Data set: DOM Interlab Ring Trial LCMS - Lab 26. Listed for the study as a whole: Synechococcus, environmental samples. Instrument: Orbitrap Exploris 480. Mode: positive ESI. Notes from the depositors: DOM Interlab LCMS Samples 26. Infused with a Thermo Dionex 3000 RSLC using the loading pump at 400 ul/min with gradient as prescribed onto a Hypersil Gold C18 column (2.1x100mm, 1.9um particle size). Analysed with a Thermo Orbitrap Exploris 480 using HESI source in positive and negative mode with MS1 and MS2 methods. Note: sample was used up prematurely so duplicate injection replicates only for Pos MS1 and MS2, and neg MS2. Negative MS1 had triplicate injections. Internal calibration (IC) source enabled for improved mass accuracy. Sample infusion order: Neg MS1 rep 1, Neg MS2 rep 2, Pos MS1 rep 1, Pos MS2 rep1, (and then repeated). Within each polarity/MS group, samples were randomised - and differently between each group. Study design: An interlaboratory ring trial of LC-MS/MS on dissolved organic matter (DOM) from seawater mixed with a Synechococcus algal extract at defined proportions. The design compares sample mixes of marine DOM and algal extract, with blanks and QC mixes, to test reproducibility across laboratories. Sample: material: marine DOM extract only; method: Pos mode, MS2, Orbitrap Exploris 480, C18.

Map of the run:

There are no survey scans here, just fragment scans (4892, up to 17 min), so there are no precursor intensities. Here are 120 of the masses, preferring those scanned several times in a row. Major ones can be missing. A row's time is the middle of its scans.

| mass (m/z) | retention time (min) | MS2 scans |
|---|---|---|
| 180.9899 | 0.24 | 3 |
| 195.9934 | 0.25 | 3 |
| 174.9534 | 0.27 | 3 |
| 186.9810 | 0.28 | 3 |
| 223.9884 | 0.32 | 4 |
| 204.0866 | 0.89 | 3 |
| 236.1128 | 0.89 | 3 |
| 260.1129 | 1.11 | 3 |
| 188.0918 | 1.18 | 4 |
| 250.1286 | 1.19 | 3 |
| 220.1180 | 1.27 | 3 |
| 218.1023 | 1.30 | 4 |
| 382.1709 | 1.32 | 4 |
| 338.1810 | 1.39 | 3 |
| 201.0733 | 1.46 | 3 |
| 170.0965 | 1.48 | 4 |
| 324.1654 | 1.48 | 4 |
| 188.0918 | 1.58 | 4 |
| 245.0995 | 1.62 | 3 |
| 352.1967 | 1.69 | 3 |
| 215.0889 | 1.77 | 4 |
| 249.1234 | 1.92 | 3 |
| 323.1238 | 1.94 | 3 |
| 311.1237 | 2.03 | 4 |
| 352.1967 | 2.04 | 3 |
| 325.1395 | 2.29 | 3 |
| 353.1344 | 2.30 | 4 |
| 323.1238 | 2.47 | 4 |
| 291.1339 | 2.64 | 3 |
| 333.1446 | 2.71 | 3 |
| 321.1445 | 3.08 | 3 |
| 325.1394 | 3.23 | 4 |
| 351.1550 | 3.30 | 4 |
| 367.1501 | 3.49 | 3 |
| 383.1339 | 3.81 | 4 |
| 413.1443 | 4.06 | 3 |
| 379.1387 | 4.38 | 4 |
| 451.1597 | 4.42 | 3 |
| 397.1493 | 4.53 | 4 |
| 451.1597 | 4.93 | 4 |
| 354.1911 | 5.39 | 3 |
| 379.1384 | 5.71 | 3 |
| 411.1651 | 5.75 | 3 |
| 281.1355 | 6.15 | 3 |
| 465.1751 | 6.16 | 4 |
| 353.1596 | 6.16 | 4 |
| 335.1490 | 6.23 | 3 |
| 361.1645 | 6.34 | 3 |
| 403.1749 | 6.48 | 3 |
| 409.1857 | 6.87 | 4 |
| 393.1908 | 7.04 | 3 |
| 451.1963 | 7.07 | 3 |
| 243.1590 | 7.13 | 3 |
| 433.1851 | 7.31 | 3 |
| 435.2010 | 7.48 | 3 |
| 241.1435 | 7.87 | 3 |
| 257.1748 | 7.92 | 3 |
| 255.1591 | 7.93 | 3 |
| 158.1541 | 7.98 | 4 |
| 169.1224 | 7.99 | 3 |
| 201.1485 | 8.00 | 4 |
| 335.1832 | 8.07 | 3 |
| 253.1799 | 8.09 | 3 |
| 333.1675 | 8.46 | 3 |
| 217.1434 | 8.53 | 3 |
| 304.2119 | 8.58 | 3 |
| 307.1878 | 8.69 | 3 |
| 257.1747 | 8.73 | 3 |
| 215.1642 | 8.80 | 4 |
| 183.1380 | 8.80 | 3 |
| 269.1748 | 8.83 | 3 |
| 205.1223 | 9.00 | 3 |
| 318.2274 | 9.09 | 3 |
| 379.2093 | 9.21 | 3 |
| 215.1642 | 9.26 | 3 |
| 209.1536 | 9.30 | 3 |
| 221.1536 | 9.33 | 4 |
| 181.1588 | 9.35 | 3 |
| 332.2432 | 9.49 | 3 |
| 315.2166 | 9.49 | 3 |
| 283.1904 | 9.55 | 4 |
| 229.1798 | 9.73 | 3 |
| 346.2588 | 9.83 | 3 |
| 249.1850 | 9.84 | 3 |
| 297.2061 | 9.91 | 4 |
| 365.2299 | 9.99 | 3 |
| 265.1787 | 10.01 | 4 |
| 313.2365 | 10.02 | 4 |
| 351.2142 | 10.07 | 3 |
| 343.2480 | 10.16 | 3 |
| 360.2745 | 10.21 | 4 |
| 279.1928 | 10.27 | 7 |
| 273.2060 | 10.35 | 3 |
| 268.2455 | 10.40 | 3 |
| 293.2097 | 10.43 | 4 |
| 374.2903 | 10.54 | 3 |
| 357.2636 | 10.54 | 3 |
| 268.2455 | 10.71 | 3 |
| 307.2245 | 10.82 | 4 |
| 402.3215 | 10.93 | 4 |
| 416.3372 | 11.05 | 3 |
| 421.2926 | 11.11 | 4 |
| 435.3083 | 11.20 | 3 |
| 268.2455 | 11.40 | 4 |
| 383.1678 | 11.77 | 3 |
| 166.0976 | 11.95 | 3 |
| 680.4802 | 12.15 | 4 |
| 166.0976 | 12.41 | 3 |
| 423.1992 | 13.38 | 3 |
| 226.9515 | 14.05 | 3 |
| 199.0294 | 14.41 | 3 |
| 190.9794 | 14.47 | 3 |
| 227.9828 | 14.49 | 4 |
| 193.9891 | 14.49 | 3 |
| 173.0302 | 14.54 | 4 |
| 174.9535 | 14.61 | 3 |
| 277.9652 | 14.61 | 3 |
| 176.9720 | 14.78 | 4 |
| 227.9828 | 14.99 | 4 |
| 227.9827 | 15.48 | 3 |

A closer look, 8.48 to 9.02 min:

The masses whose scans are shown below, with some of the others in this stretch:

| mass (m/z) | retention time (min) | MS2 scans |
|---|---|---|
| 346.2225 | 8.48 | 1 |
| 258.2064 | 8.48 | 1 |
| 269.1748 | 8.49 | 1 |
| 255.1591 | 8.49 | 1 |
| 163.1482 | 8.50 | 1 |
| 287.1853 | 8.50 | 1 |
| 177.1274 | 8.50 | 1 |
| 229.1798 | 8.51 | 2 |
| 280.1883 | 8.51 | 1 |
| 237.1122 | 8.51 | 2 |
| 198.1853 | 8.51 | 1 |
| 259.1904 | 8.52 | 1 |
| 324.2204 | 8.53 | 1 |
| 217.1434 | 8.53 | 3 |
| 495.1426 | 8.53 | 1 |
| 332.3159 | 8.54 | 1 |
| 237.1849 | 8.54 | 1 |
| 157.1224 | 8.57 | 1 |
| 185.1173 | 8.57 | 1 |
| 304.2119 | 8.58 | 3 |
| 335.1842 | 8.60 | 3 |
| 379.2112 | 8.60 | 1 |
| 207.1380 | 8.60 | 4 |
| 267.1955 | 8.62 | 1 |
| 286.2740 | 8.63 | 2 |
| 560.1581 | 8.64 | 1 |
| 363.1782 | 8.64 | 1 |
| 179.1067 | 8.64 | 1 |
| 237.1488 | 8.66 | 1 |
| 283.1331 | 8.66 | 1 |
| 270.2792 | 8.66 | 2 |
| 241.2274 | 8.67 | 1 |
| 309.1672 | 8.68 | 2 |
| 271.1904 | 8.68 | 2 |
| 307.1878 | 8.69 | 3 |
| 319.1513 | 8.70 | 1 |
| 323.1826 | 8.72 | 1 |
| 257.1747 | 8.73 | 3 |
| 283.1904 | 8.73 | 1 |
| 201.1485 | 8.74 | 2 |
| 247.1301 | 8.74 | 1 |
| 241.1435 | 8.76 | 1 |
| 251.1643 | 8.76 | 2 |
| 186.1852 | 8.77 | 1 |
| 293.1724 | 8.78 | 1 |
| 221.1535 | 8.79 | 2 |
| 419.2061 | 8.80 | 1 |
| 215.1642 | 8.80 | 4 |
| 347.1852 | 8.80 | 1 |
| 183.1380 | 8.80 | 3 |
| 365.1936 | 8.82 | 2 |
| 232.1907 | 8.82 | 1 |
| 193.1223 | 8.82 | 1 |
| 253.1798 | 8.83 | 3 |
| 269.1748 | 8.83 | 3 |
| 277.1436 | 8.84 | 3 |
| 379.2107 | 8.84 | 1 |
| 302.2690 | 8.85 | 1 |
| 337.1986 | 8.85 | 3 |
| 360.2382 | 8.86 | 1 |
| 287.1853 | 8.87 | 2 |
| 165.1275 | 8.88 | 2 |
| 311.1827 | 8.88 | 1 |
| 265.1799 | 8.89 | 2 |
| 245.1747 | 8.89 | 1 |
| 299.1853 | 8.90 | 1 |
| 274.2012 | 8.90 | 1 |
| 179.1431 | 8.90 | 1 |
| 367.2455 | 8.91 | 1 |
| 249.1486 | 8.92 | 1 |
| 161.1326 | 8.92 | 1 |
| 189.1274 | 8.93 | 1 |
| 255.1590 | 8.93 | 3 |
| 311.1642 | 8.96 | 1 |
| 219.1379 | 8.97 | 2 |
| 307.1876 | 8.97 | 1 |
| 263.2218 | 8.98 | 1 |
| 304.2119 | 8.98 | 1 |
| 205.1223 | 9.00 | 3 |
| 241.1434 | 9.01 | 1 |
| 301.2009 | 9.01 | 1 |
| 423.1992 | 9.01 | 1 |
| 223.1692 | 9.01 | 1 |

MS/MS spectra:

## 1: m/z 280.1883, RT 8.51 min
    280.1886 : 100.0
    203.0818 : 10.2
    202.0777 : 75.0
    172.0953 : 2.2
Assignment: Composition C14H27NNaO3+; not identified further. Another ion of the same compound would help confirm this.

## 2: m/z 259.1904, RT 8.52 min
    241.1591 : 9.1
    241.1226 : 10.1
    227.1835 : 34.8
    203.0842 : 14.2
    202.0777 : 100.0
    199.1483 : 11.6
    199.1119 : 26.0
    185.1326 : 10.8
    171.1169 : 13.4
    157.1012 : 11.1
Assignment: No confident formula. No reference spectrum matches.

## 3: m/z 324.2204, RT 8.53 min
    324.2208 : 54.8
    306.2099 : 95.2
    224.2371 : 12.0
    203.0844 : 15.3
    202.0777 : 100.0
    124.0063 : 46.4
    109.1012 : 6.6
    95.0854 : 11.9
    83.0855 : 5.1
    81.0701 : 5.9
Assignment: Neutral losses: H2O to 306.2099. Small ions: 109.1012 C8H13+, 95.0854 C7H11+, 83.0855 C6H11+, 81.0701 C6H9+. No confident formula. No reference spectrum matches.

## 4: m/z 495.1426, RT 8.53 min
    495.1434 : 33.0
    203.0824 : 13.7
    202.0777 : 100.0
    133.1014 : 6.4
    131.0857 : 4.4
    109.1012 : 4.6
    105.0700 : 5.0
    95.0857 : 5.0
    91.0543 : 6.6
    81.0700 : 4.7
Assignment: Small ions: 133.1014 C10H13+, 91.0543 C7H7+. Tentative formulas, best first: C30H23O7+, score 0.11. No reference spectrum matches.

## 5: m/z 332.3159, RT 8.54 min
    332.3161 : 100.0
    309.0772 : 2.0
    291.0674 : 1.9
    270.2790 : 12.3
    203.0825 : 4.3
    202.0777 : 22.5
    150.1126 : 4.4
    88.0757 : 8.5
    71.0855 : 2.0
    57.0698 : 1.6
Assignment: Small ions: 150.1126 C6H16NO3+, 88.0757 C4H10NO+, 71.0855 C5H11+, 57.0698 C4H9+. No confident formula. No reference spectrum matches.

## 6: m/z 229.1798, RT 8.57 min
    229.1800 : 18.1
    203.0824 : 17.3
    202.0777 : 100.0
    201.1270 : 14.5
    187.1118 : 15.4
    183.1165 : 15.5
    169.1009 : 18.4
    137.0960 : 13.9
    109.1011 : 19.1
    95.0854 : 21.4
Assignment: C13H25O3+; most likely C13H24O3 as [M+H]+. No structure assigned.

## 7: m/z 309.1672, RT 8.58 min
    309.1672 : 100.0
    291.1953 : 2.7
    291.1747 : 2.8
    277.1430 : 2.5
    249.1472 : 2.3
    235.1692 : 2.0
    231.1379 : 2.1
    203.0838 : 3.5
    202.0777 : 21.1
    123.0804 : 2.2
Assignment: Composition C15H26NaO5+; not identified further. Another ion of the same compound would help confirm this.

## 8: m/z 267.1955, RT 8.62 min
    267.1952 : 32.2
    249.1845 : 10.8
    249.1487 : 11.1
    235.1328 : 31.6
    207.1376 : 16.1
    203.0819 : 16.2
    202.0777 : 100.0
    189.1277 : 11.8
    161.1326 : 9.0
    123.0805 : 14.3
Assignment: C16H27O3+; most likely C16H26O3 as [M+H]+. No structure assigned.

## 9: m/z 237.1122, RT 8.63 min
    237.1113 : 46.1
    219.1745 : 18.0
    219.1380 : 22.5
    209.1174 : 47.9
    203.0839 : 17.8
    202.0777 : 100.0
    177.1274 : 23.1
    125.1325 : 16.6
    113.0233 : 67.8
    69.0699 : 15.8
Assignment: C13H17O4+; most likely C13H16O4 as [M+H]+. No structure assigned.
Candidates for C13H16O4 [M+H]+, with the chance of each: C=CCOC(=O)C1C2C=CC(C2)C1C(=O)OC: 0.16; other: 0.84
Peaks: m/z 69.0699 C5H9+ (C8H8O4 lost); m/z 113.0233 C5H5O3+ (C8H12O lost); m/z 209.1174 C12H17O3+ (CO lost); m/z 237.1113 C13H17O4+ (precursor)

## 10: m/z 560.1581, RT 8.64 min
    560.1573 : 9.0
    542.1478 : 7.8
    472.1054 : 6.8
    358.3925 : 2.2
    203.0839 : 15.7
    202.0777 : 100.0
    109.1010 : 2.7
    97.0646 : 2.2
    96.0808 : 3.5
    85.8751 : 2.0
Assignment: Tentative formulas, best first: C30H27ClN3O6+, score 0.15. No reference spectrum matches.

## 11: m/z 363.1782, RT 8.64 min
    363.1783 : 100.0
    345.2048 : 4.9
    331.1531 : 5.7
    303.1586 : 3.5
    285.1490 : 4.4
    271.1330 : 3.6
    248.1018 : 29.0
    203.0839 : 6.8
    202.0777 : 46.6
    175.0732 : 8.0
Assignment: Tentative composition C18H28NaO6+. Another ion of the same compound would help confirm this.

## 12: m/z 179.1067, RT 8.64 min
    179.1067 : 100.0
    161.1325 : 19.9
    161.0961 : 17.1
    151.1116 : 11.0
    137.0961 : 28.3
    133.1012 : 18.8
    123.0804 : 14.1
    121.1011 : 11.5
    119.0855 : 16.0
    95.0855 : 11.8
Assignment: C11H15O2+; most likely C11H14O2 as [M+H]+. No structure assigned. Likely class: Organooxygen compounds.
Candidates for C11H14O2 [M+H]+, with the chance of each: 3-acetyl-2,4,4-trimethylcyclohexa-2,5-dien-1-one, CC(=O)C1=C(C)C(=O)C=CC1(C)C: 0.16; 2,6-dimethyl-6-(2-oxopropyl)cyclohexa-2,4-dien-1-one, CC(=O)CC1(C)C=CC=C(C)C1=O: 0.10; 5-acetyl-4,6,6-trimethylcyclohexa-2,4-dien-1-one, CC(=O)C1=C(C)C=CC(=O)C1(C)C: 0.07; other: 0.67
Peaks: m/z 95.0855 C7H11+ (C4H4O2 lost); m/z 119.0855 C9H11+ (C2H4O2 lost); m/z 121.1011 C9H13+ (C2H2O2 lost); m/z 123.0804 C8H11O+ (C3H4O lost); m/z 133.1012 C10H13+ (CH2O2 lost); m/z 137.0961 C9H13O+ (C2H2O lost); m/z 151.1116 C10H15O+ (CO lost); m/z 161.0961 C11H13O+ (H2O lost); m/z 179.1067 C11H15O2+ (precursor)

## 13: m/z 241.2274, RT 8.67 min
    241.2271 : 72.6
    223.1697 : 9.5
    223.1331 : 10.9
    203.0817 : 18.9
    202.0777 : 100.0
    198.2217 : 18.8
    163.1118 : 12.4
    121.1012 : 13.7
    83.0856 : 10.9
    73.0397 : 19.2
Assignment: Tentative composition C14H29N2O+. This spectrum alone may not be enough to confirm it.

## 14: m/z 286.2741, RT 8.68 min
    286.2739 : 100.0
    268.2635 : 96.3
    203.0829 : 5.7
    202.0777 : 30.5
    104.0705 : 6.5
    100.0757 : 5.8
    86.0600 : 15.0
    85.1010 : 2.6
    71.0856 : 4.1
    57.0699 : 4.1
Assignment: C17H36NO2+; most likely C17H35NO2 as [M+H]+. No structure assigned.
Peaks: m/z 57.0699 C4H9+; m/z 71.0856 C5H11+; m/z 86.0600 C4H8NO+; m/z 100.0757 C5H10NO+ (C12H26O lost); m/z 104.0705 C4H10NO2+ (C13H26 lost); m/z 268.2635 C17H34NO+ (H2O lost); m/z 286.2739 C17H36NO2+ (precursor)

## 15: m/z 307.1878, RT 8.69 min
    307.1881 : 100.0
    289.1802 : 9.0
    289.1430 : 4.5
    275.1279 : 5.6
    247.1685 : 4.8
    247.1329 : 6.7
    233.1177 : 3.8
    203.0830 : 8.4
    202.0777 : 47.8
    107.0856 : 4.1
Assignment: Composition C16H28NaO4+; not identified further. Another ion of the same compound would help confirm this.

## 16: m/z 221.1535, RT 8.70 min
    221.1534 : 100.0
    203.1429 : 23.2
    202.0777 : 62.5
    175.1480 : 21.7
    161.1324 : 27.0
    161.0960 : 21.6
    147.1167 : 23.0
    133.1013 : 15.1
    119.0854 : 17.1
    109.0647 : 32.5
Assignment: Composition C14H21O2+; not identified further.
Peaks: m/z 109.0647 C7H9O+ (C7H12O lost); m/z 119.0854 C9H11+ (C5H10O2 lost); m/z 133.1013 C10H13+ (C4H8O2 lost); m/z 147.1167 C11H15+ (C3H6O2 lost); m/z 161.0960 C11H13O+ (C3H8O lost); m/z 161.1324 C12H17+ (C2H4O2 lost); m/z 175.1480 C13H19+ (CH2O2 lost); m/z 203.1429 C14H19O+ (H2O lost); m/z 221.1534 C14H21O2+ (precursor)

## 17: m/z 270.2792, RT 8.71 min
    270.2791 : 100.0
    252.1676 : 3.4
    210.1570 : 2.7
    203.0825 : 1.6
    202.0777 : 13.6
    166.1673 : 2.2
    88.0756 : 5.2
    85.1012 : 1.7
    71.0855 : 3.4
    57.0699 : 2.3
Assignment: C17H36NO+; most likely C17H35NO as [M+H]+. No structure assigned.

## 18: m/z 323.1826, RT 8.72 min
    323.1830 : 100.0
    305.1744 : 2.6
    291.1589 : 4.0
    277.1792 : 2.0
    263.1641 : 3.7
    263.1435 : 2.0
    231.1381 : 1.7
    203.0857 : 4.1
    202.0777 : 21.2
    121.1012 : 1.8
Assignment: Composition C16H28NaO5+; not identified further. Another ion of the same compound would help confirm this.

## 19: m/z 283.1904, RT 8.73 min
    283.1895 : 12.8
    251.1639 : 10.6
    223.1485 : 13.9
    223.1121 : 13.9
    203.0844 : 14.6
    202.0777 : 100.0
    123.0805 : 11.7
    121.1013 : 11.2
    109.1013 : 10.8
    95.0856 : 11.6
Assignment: Composition C16H27O4+; not identified further. Another ion of the same compound would help confirm this.

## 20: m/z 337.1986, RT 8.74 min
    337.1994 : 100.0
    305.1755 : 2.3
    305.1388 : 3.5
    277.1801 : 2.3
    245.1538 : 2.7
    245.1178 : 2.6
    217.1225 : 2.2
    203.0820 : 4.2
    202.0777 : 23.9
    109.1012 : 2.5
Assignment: Small ions: 109.1012 C8H13+. No confident formula. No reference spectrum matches.

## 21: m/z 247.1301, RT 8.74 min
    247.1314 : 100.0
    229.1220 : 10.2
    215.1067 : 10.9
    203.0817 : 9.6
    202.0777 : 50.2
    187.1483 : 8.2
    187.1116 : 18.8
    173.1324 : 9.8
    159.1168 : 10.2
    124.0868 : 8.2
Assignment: Composition C13H20NaO3+; not identified further. Another ion of the same compound would help confirm this.

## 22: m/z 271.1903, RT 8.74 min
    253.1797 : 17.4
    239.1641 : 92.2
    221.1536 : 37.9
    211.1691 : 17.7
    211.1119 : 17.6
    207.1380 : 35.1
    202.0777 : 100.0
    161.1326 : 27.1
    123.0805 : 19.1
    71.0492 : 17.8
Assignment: C15H27O4+; most likely C15H26O4 as [M+H]+. No structure assigned.
Peaks: m/z 71.0492 C4H7O+; m/z 123.0805 C8H11O+ (C7H16O3 lost); m/z 161.1326 C12H17+; m/z 207.1380 C13H19O2+; m/z 211.1691 C13H23O2+ (C2H4O2 lost); m/z 221.1536 C14H21O2+; m/z 239.1641 C14H23O3+ (CH4O lost); m/z 253.1797 C15H25O3+ (H2O lost)

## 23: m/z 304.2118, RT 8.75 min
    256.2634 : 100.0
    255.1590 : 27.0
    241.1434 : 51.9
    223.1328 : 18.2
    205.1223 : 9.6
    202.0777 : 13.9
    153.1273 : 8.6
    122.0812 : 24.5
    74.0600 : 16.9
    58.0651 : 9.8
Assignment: Tentative composition C15H30NO5+.
Peaks: m/z 153.1273 C10H17O+ (C5H13NO4 lost); m/z 205.1223 C13H17O2+; m/z 223.1328 C13H19O3+; m/z 241.1434 C13H21O4+; m/z 255.1590 C14H23O4+

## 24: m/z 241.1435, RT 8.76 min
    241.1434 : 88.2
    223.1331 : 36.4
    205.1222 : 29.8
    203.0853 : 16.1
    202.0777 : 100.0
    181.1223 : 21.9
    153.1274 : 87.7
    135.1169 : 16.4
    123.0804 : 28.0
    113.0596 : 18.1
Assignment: C13H21O4+; most likely C13H20O4 as [M+H]+. No structure assigned.
Peaks: m/z 113.0596 C6H9O2+ (C7H12O2 lost); m/z 123.0804 C8H11O+ (C5H10O3 lost); m/z 135.1169 C10H15+ (C3H6O4 lost); m/z 153.1274 C10H17O+ (C3H4O3 lost); m/z 181.1223 C11H17O2+ (C2H4O2 lost); m/z 205.1222 C13H17O2+ (2 H2O lost); m/z 223.1331 C13H19O3+ (H2O lost); m/z 241.1434 C13H21O4+ (precursor)

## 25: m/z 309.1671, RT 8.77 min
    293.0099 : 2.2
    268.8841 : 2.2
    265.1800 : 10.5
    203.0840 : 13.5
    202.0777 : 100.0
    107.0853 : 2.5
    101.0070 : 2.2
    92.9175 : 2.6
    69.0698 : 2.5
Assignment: Composition C15H26NaO5+; not identified further. Another ion of the same compound would help confirm this. Some main peaks are unassigned, so the spectrum may be mixed.

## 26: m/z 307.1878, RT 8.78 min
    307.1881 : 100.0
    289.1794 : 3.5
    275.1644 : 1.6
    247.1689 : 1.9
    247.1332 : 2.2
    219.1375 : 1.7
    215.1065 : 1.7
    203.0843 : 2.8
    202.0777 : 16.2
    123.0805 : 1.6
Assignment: Tentative composition C16H28NaO4+. This scan alone may not settle the call.

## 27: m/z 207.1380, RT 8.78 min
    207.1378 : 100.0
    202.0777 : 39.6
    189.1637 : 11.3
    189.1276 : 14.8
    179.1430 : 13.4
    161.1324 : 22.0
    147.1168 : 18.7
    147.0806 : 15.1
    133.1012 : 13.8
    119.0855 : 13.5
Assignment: Composition C13H19O2+; not identified further.
Peaks: m/z 119.0855 C9H11+ (C4H8O2 lost); m/z 133.1012 C10H13+ (C3H6O2 lost); m/z 147.0806 C10H11O+ (C3H8O lost); m/z 147.1168 C11H15+ (C2H4O2 lost); m/z 161.1324 C12H17+ (CH2O2 lost); m/z 179.1430 C12H19O+ (CO lost); m/z 189.1276 C13H17O+ (H2O lost); m/z 207.1378 C13H19O2+ (precursor)

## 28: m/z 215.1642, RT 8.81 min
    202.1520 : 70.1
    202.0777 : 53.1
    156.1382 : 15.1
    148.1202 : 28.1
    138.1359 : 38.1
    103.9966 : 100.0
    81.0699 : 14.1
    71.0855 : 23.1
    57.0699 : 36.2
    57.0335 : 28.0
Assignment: Composition C12H23O3+; not identified further. This scan alone may not settle the call. Some main peaks are unassigned, so the spectrum may be mixed.

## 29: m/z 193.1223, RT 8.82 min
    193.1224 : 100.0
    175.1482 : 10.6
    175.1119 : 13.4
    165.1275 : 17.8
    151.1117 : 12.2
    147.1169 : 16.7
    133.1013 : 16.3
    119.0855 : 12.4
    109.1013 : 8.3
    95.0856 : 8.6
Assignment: Composition C12H17O2+; not identified further.
Peaks: m/z 95.0856 C7H11+ (C5H6O2 lost); m/z 109.1013 C8H13+ (C4H4O2 lost); m/z 119.0855 C9H11+ (C3H6O2 lost); m/z 133.1013 C10H13+ (C2H4O2 lost); m/z 147.1169 C11H15+ (CH2O2 lost); m/z 151.1117 C10H15O+ (C2H2O lost); m/z 165.1275 C11H17O+ (CO lost); m/z 175.1119 C12H15O+ (H2O lost); m/z 193.1224 C12H17O2+ (precursor)

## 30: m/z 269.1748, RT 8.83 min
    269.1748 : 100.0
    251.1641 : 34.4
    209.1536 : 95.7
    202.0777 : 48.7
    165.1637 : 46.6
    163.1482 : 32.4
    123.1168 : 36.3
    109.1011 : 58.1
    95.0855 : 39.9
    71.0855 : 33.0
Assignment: Composition C15H25O4+; not identified further.
Peaks: m/z 71.0855 C5H11+ (C10H14O4 lost); m/z 95.0855 C7H11+ (C8H14O4 lost); m/z 109.1011 C8H13+ (C7H12O4 lost); m/z 123.1168 C9H15+ (C6H10O4 lost); m/z 163.1482 C12H19+ (C3H6O4 lost); m/z 165.1637 C12H21+ (C3H4O4 lost); m/z 209.1536 C13H21O2+ (C2H4O2 lost); m/z 251.1641 C15H23O3+ (H2O lost); m/z 269.1748 C15H25O4+ (precursor)

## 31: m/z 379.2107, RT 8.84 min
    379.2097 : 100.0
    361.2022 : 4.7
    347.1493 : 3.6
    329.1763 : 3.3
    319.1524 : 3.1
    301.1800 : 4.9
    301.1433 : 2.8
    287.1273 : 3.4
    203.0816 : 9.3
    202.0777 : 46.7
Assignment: Tentative composition C21H31O6+. Another ion of the same compound would help confirm this.
Peaks: m/z 301.1433 C18H21O4+; m/z 301.1800 C19H25O3+ (C2H6O3 lost); m/z 379.2097 C21H31O6+ (precursor)

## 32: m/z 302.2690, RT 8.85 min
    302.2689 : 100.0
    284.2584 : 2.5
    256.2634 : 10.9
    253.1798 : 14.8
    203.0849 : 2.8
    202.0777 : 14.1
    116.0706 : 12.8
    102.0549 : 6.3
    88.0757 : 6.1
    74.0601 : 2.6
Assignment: C17H36NO3+; most likely C17H35NO3 as [M+H]+. No structure assigned. Likely class: Carboxylic acids and derivatives.
Peaks: m/z 74.0601 C3H8NO+; m/z 88.0757 C4H10NO+; m/z 102.0549 C4H8NO2+; m/z 116.0706 C5H10NO2+ (C12H26O lost); m/z 256.2634 C16H34NO+ (CH2O2 lost); m/z 284.2584 C17H34NO2+ (H2O lost); m/z 302.2689 C17H36NO3+ (precursor)

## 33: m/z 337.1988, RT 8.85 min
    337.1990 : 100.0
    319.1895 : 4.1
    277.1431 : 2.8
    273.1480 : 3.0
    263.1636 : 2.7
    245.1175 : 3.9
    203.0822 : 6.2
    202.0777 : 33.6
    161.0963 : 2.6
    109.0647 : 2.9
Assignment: Small ions: 109.0647 C7H9O+. No confident formula. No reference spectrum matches.

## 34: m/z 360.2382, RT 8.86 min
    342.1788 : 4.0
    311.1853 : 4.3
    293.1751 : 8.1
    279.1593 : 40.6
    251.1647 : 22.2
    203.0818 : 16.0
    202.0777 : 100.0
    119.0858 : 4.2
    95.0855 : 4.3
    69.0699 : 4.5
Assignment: Composition C18H34NO6+; not identified further. This scan alone may not settle the call.

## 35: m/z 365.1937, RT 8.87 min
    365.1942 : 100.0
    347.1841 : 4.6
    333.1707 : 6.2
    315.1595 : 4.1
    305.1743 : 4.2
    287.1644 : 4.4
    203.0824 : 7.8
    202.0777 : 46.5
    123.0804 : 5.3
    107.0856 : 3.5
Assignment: Small ions: 123.0804 C8H11O+, 107.0856 C8H11+. No confident formula. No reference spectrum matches.

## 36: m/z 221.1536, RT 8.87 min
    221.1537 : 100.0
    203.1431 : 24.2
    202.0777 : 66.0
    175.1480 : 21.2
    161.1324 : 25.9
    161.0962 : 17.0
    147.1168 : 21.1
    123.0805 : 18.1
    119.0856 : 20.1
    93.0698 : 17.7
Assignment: Composition C14H21O2+; not identified further.
Peaks: m/z 93.0698 C7H9+ (C7H12O2 lost); m/z 119.0856 C9H11+ (C5H10O2 lost); m/z 123.0805 C8H11O+ (C6H10O lost); m/z 147.1168 C11H15+ (C3H6O2 lost); m/z 161.0962 C11H13O+ (C3H8O lost); m/z 161.1324 C12H17+ (C2H4O2 lost); m/z 175.1480 C13H19+ (CH2O2 lost); m/z 203.1431 C14H19O+ (H2O lost); m/z 221.1537 C14H21O2+ (precursor)

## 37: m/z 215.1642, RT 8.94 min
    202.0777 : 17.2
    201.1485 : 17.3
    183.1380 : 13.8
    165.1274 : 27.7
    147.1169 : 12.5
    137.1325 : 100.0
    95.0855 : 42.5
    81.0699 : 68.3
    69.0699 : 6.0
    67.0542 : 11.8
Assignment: C12H23O3+; most likely C12H22O3 as [M+H]+. No structure assigned.
Peaks: m/z 67.0542 C5H7+ (C7H16O3 lost); m/z 69.0699 C5H9+ (C7H14O3 lost); m/z 81.0699 C6H9+ (C6H14O3 lost); m/z 95.0855 C7H11+ (C5H12O3 lost); m/z 137.1325 C10H17+ (C2H6O3 lost); m/z 147.1169 C11H15+; m/z 165.1274 C11H17O+; m/z 183.1380 C11H19O2+ (CH4O lost); m/z 201.1485 C11H21O3+ (CH2 lost)

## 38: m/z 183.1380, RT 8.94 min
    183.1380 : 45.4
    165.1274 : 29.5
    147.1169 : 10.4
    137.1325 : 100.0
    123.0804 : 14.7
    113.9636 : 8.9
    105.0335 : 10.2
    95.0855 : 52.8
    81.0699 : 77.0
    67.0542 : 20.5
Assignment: C11H19O2+; most likely C11H18O2 as [M+H]+. No structure assigned.
Peaks: m/z 67.0542 C5H7+ (C6H12O2 lost); m/z 81.0699 C6H9+ (C5H10O2 lost); m/z 95.0855 C7H11+ (C4H8O2 lost); m/z 123.0804 C8H11O+ (C3H8O lost); m/z 137.1325 C10H17+ (CH2O2 lost); m/z 147.1169 C11H15+ (2 H2O lost); m/z 165.1274 C11H17O+ (H2O lost); m/z 183.1380 C11H19O2+ (precursor)

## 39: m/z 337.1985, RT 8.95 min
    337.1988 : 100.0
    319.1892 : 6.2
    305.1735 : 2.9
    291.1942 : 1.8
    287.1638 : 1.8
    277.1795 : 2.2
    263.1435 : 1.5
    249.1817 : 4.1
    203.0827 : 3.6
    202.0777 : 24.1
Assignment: No confident formula. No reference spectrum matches.

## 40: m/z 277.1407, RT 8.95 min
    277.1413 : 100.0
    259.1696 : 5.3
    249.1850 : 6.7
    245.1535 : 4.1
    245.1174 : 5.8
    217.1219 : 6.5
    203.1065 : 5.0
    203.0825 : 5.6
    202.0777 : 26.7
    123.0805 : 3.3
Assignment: Composition C14H22NaO4+; not identified further. Another ion of the same compound would help confirm this.

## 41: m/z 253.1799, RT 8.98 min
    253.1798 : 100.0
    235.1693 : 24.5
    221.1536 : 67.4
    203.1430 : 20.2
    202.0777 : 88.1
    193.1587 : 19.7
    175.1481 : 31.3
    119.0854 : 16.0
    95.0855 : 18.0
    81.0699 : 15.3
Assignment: Composition C15H25O3+; not identified further.
Peaks: m/z 81.0699 C6H9+ (C9H16O3 lost); m/z 95.0855 C7H11+ (C8H14O3 lost); m/z 119.0854 C9H11+ (C6H14O3 lost); m/z 175.1481 C13H19+ (C2H6O3 lost); m/z 193.1587 C13H21O+ (C2H4O2 lost); m/z 203.1430 C14H19O+; m/z 221.1536 C14H21O2+ (CH4O lost); m/z 235.1693 C15H23O2+ (H2O lost); m/z 253.1798 C15H25O3+ (precursor)

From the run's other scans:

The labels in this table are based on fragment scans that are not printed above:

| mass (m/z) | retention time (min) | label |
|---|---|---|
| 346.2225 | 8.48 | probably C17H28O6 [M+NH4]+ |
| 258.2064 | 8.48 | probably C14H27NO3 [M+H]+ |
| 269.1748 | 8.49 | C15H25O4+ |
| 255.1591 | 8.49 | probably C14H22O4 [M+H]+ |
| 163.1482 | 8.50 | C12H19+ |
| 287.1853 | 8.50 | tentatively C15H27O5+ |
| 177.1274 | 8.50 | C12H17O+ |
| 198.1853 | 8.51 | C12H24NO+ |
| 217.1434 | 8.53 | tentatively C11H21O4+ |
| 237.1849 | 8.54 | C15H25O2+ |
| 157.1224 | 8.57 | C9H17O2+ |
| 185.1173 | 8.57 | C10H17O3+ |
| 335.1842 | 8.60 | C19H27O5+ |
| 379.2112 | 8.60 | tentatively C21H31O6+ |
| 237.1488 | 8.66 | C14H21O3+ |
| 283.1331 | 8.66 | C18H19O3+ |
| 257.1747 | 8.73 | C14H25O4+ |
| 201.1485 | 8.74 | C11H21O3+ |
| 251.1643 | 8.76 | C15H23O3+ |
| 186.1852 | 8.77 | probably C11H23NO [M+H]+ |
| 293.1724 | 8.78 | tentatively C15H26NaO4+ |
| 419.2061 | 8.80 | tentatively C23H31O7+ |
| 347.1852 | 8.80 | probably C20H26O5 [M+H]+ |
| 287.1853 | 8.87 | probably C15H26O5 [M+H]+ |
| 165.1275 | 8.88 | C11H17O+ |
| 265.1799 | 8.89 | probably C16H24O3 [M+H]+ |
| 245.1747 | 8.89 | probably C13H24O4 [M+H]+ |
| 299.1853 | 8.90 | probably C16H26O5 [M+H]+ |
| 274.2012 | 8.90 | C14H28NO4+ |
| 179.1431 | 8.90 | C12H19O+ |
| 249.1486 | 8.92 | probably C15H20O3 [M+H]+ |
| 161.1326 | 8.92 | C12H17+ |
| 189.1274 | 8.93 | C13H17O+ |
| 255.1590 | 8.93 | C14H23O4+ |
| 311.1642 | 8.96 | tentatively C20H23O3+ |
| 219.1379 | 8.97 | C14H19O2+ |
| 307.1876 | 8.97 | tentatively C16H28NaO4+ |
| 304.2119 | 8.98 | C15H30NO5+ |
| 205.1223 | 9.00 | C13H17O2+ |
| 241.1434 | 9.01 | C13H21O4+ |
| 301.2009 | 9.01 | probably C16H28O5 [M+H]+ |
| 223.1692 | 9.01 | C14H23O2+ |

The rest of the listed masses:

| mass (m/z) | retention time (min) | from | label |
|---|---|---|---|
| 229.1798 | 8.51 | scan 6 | probably C13H24O3 [M+H]+ |
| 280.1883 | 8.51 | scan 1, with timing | probably [M+Na]+ of the molecule that gives 258.2064 (C14H27NO3) |
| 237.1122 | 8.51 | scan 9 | probably C13H16O4 [M+H]+ |
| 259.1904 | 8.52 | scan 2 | unknown |
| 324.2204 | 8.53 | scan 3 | unknown |
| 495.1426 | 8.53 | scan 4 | unknown |
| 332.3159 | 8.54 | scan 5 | unknown |
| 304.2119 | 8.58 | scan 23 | tentatively C15H30NO5+ |
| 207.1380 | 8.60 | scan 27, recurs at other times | C13H19O2+ (perhaps background, or a peak's tail) |
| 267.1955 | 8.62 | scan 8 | probably C16H26O3 [M+H]+ |
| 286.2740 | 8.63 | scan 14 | probably C17H35NO2 [M+H]+ |
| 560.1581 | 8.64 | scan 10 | unknown |
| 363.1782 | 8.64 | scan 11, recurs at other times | tentatively C18H28NaO6+ (perhaps background, or a peak's tail) |
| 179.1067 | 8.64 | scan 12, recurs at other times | probably C11H14O2 [M+H]+ (perhaps background, or a peak's tail) |
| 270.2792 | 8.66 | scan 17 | probably C17H35NO [M+H]+ |
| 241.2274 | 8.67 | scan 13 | tentatively C14H29N2O+ |
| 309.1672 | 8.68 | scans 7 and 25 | probably C15H26NaO5+ |
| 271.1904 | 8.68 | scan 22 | probably C15H26O4 [M+H]+ |
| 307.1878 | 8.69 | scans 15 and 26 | probably C16H28NaO4+ |
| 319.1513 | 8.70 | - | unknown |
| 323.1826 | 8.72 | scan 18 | probably C16H28NaO5+ |
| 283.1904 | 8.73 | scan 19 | probably C16H27O4+ |
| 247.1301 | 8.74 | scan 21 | probably C13H20NaO3+ |
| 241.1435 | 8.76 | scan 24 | probably C13H20O4 [M+H]+ |
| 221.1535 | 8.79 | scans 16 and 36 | C14H21O2+ |
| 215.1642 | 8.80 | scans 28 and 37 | probably C12H22O3 [M+H]+ |
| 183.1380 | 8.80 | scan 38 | probably C11H18O2 [M+H]+ |
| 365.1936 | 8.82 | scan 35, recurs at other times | unknown (perhaps background, or a peak's tail) |
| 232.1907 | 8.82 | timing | probably [M+NH4]+ of the molecule that gives 215.1642 (C12H22O3) |
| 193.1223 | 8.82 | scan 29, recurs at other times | C12H17O2+ (perhaps background, or a peak's tail) |
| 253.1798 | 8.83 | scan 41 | C15H25O3+ |
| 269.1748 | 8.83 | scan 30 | C15H25O4+ |
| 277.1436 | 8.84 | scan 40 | probably C14H22NaO4+ |
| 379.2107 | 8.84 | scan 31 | tentatively C21H31O6+ |
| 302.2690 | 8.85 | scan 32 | probably C17H35NO3 [M+H]+ |
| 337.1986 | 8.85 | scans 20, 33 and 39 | unknown |
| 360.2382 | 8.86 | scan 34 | probably C18H34NO6+ |
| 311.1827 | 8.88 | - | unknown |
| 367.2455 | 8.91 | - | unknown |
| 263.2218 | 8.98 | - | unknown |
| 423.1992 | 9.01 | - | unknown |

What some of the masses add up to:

- At 8.48 min, 2 masses probably come from one molecule, C14H27NO3: 258.2064 [M+H]+ and 280.1883 [M+Na]+.
- At 8.80 min, 2 masses probably come from one molecule, C12H22O3: 215.1642 [M+H]+ and 232.1907 [M+NH4]+.